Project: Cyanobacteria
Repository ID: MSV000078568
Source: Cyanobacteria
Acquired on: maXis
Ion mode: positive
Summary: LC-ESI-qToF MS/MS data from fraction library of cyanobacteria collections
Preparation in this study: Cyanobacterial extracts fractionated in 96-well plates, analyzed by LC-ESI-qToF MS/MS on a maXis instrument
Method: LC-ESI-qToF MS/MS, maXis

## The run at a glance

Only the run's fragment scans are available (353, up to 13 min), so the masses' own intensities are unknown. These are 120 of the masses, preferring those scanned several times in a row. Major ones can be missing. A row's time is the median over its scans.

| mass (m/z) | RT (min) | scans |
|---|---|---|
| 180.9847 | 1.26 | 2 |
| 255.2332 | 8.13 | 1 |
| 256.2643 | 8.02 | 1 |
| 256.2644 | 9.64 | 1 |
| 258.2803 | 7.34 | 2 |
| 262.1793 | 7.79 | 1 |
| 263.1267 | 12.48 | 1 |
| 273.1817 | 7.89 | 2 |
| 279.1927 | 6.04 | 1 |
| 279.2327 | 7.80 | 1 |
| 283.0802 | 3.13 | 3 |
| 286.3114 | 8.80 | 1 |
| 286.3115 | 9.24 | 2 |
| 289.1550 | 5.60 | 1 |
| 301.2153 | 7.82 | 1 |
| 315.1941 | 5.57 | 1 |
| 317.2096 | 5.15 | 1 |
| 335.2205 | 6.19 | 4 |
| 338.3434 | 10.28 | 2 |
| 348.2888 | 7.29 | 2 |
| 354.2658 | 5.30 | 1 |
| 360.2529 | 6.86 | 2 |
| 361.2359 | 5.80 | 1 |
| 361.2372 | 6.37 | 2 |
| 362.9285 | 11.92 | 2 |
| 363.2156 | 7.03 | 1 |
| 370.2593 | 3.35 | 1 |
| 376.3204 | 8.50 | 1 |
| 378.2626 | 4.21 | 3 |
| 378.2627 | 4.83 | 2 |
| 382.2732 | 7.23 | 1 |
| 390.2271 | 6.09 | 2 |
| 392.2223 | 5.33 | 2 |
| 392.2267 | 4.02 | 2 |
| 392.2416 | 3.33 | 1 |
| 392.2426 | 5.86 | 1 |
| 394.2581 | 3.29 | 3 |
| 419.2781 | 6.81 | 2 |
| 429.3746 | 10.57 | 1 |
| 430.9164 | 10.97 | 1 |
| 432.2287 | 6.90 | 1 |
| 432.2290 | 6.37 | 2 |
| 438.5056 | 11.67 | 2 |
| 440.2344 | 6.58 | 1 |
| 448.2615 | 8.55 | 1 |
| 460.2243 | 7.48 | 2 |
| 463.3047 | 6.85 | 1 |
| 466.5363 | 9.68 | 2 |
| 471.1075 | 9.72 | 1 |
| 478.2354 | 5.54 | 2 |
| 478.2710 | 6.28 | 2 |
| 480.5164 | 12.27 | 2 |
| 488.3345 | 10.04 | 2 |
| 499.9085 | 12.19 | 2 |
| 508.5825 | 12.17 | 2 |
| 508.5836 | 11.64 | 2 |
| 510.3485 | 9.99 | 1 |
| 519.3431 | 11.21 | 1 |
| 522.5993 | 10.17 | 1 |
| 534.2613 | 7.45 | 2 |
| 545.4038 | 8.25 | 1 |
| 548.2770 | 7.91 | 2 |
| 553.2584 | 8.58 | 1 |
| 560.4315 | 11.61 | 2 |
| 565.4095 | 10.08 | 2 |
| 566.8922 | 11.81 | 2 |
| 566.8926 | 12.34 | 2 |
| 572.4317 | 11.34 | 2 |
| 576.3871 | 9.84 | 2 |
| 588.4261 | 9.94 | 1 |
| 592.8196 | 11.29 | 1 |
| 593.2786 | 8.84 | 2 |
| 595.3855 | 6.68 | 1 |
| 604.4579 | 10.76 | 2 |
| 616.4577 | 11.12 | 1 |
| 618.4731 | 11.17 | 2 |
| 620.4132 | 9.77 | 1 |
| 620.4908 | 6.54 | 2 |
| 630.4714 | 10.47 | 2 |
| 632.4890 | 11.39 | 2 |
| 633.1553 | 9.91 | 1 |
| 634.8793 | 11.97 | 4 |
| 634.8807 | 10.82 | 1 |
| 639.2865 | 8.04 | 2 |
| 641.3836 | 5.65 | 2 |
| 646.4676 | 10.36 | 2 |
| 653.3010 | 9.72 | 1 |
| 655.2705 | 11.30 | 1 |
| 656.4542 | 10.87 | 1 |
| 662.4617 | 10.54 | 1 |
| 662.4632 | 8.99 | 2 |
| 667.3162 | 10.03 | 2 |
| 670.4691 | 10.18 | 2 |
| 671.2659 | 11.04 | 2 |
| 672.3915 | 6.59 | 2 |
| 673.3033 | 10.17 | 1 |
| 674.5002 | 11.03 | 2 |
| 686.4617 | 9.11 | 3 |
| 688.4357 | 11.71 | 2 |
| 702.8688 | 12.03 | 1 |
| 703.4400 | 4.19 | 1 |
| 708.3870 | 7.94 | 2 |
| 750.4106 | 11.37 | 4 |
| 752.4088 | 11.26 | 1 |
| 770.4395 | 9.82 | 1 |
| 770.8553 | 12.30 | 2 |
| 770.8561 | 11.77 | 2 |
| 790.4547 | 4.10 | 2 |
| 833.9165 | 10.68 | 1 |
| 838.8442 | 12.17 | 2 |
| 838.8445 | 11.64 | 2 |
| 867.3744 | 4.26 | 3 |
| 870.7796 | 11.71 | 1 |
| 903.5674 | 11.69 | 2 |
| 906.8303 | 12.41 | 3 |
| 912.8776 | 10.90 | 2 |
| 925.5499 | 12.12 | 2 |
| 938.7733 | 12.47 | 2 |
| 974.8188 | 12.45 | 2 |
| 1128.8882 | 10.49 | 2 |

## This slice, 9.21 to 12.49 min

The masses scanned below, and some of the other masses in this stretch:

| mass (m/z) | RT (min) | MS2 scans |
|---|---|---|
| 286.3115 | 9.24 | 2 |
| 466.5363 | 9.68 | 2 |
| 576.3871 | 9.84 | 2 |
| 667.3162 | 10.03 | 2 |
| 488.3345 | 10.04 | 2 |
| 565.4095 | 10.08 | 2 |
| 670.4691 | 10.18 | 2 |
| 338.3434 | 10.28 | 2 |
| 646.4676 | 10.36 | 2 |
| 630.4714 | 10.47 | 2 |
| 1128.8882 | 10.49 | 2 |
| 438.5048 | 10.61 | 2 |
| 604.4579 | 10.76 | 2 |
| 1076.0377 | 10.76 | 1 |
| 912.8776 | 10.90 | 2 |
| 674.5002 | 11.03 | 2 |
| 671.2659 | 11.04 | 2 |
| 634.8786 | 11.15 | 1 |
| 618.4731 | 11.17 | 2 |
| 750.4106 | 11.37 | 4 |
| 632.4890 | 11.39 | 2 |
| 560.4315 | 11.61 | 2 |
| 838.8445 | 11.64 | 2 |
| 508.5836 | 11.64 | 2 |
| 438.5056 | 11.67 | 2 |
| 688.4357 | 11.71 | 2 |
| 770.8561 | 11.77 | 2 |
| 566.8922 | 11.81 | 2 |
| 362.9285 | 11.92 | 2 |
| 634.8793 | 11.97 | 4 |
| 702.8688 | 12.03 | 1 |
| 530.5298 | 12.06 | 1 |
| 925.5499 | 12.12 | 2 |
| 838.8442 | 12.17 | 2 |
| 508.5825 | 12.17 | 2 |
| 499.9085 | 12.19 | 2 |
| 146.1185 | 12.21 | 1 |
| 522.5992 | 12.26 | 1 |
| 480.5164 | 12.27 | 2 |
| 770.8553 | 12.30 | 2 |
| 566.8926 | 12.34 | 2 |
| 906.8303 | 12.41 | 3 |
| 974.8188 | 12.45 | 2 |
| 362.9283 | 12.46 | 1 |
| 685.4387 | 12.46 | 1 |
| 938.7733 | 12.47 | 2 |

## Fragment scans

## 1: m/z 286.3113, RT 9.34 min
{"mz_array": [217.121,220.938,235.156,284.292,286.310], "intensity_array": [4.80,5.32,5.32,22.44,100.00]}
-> Ion formula C18H40NO+; adduct and structure open. This scan alone may not settle the call.

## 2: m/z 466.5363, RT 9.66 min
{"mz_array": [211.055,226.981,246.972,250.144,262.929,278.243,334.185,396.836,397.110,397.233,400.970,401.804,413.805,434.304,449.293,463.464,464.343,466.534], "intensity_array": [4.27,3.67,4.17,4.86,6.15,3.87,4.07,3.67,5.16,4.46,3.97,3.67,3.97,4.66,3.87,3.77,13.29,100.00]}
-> Best ion formula, uncertain: C32H68N+. This scan alone may not settle the call.

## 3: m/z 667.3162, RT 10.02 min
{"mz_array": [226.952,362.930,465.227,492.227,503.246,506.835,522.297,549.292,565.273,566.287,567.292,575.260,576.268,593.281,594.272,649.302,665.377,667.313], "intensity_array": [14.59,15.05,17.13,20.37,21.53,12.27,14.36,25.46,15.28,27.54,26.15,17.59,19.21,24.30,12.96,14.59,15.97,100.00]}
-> Losses from the precursor: H2O to 649.302. Ion C38H43N4O7+, likely [M+H]+ of C38H42N4O7; structure open. This scan alone may not settle the call.
Chance of each structure for C38H42N4O7 [M+H]+: C=Cc1c(C)c2cc3nc(c4c5nc(cc6[nH]c(cc1[nH]2)c(C)c6CC)C(C)=C5C(=O)OC4(O)C(=O)OCC)C(CCC(=O)OCC)C3C, p=0.32; COC(=O)CCC1=C(C)C2=NC1=CC1=NC(=Cc3[nH]c(c(=C(C)O)c3C)=CC3=NC(=C2)C(CCC(=O)OC)=C3C)C(C)=C1CCC(=O)OC, p=0.04; CCOC(=O)CC(O)=c1c(C)c2[nH]c1=CC1=NC(=CC3=NC(=CC4=NC(=C2)C(C)=C4CCC(=O)OC)C(CCC(=O)OC)=C3C)C(C)=C1C, p=0.03; not listed, p=0.61

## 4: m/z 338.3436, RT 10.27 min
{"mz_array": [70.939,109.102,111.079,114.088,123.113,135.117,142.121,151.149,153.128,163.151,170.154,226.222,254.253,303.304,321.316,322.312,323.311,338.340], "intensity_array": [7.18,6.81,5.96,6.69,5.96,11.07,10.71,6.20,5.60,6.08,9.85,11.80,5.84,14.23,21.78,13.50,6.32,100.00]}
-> Losses from the precursor: NH3 to 321.316, H2O + NH3 to 303.304. Fragments: 321.316 C22H41O+, 303.304 C22H39+. Best ion formula, uncertain: C22H44NO+.

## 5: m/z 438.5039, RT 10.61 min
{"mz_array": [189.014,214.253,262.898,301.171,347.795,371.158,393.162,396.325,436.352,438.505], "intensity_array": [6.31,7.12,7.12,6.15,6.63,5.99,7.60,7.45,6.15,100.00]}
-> Best ion formula, uncertain: C30H64N+. This scan alone may not settle the call.

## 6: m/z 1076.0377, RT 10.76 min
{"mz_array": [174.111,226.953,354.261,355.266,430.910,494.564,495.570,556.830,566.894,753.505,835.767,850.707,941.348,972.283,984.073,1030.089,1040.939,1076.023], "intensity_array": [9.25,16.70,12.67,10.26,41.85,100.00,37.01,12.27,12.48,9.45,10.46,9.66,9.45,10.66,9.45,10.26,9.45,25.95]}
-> Best ion formula, uncertain: C68H135N2O6+. This ion alone may not settle the call.

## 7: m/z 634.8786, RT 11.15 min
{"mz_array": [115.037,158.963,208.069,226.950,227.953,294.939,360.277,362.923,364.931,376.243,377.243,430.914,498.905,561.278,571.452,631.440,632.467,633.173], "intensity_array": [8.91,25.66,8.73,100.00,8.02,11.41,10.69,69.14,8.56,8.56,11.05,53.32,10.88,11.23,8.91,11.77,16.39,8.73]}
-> Likely salt cluster ion.

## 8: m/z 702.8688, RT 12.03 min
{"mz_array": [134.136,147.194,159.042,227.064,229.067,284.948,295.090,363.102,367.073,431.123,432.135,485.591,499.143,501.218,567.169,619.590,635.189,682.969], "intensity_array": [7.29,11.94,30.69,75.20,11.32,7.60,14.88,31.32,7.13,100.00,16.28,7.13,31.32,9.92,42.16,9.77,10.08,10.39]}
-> Likely salt cluster ion. This scan alone may not settle the call.

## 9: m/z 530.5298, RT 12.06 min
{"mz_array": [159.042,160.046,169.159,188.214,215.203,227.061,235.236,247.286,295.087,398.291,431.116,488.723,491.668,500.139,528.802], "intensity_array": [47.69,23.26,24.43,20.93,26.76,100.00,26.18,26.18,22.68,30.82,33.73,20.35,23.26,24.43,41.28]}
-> Best ion formula, uncertain: C34H69NNaO+. This ion alone may not settle the call.

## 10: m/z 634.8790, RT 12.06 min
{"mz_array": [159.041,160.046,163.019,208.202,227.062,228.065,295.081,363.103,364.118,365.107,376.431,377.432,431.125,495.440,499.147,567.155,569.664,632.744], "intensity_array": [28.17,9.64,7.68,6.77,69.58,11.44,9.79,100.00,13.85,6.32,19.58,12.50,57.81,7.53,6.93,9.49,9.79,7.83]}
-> Likely salt cluster ion. This scan alone may not settle the call.

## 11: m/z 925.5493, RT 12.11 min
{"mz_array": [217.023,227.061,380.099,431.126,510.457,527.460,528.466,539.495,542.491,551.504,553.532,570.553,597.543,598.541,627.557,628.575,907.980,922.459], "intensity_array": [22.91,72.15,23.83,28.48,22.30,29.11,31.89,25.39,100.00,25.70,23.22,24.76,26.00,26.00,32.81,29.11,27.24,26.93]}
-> Best ion formula, uncertain: C55H74N4NaO7+. This ion alone may not settle the call.

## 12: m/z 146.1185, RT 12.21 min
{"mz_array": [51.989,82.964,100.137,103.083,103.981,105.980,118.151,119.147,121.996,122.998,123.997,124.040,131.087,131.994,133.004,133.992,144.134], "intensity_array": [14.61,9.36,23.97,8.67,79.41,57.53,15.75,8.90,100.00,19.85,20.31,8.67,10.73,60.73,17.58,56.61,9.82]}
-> Best ion formula, uncertain: C7H16NO2+. Some main peaks are unassigned, so the spectrum may be mixed.

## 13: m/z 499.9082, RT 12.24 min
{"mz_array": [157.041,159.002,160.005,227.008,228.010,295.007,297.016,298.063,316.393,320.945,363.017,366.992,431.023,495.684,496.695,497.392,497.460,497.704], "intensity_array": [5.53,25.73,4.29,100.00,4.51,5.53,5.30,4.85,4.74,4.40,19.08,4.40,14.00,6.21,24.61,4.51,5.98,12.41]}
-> Likely inorganic or metal-containing ion. This scan alone may not settle the call.

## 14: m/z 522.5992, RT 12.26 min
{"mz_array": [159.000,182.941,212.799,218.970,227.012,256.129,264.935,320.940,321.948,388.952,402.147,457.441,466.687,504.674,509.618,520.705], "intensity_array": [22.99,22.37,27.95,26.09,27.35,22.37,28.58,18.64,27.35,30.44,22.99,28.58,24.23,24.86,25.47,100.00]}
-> Best ion formula, uncertain: C36H76N+. This scan alone may not settle the call.

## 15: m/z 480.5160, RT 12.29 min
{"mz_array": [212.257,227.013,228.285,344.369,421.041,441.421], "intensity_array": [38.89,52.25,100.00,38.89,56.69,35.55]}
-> Best ion formula, uncertain: C32H66NO+. This scan alone may not settle the call. Some main peaks are unassigned, so the spectrum may be mixed.

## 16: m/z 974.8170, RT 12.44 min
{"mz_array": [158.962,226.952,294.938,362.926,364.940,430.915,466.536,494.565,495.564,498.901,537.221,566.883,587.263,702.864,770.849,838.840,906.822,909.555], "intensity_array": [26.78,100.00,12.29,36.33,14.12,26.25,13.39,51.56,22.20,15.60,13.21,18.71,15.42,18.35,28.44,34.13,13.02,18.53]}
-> Assigned product ions: 494.565 C34H72N+, 466.536 C32H68N+. Best ion formula, uncertain: C63H108NO6+. Some main peaks are unassigned, so the spectrum may be mixed.

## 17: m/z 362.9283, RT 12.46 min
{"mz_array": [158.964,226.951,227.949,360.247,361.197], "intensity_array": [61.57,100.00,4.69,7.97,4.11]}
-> Likely salt cluster ion.

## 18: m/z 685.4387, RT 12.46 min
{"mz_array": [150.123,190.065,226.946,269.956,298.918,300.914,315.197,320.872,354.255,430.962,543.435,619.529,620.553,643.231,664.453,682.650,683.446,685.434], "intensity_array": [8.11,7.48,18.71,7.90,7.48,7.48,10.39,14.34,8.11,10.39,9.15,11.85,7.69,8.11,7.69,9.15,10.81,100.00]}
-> Ion formula C42H63NaO4P+; adduct and structure open. This ion alone may not settle the call.

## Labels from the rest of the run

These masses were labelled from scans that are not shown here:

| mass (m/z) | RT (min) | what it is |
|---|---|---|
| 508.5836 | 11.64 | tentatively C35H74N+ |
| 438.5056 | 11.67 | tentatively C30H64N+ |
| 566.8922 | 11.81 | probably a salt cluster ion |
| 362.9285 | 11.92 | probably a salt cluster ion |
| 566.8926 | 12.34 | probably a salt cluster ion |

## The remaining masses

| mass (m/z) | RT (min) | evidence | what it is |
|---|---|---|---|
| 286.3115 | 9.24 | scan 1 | probably C18H40NO+ |
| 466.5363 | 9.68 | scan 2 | tentatively C32H68N+ |
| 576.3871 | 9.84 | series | probably a PEG-type polymer or detergent, one of a series with steps of C2H4O |
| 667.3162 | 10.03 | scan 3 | probably C38H42N4O7 [M+H]+ |
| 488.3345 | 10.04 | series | probably a PEG-type polymer or detergent, one of a series with steps of C2H4O |
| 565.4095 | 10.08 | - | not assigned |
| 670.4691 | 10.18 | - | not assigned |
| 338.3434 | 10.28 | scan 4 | tentatively C22H44NO+ |
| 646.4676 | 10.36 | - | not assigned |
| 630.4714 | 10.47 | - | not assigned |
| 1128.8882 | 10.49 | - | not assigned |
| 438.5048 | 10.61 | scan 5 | tentatively C30H64N+ |
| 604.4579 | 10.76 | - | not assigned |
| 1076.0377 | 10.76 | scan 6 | tentatively C68H135N2O6+ |
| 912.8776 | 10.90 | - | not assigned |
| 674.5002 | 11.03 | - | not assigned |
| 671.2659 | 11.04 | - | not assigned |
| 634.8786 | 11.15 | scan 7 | probably a salt cluster ion |
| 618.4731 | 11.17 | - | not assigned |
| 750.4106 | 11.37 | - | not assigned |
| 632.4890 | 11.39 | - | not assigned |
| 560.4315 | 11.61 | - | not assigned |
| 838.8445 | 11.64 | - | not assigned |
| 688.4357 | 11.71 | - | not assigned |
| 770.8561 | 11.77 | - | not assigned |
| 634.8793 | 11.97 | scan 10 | probably a salt cluster ion |
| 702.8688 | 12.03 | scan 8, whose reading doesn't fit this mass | not assigned |
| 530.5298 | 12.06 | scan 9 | tentatively C34H69NNaO+ |
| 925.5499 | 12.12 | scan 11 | tentatively C55H74N4NaO7+ |
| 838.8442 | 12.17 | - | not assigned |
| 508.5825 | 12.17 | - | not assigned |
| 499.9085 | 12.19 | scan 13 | probably an inorganic or metal-containing ion |
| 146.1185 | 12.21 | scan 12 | tentatively C7H16NO2+ (the spectrum may be mixed) |
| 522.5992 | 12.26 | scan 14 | tentatively C36H76N+ |
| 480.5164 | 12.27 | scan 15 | tentatively C32H66NO+ (the spectrum may be mixed) |
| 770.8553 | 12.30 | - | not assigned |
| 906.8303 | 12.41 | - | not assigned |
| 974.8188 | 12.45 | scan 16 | tentatively C63H108NO6+ (the spectrum may be mixed) |
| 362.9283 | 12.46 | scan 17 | probably a salt cluster ion |
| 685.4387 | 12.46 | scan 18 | probably C42H63NaO4P+ |
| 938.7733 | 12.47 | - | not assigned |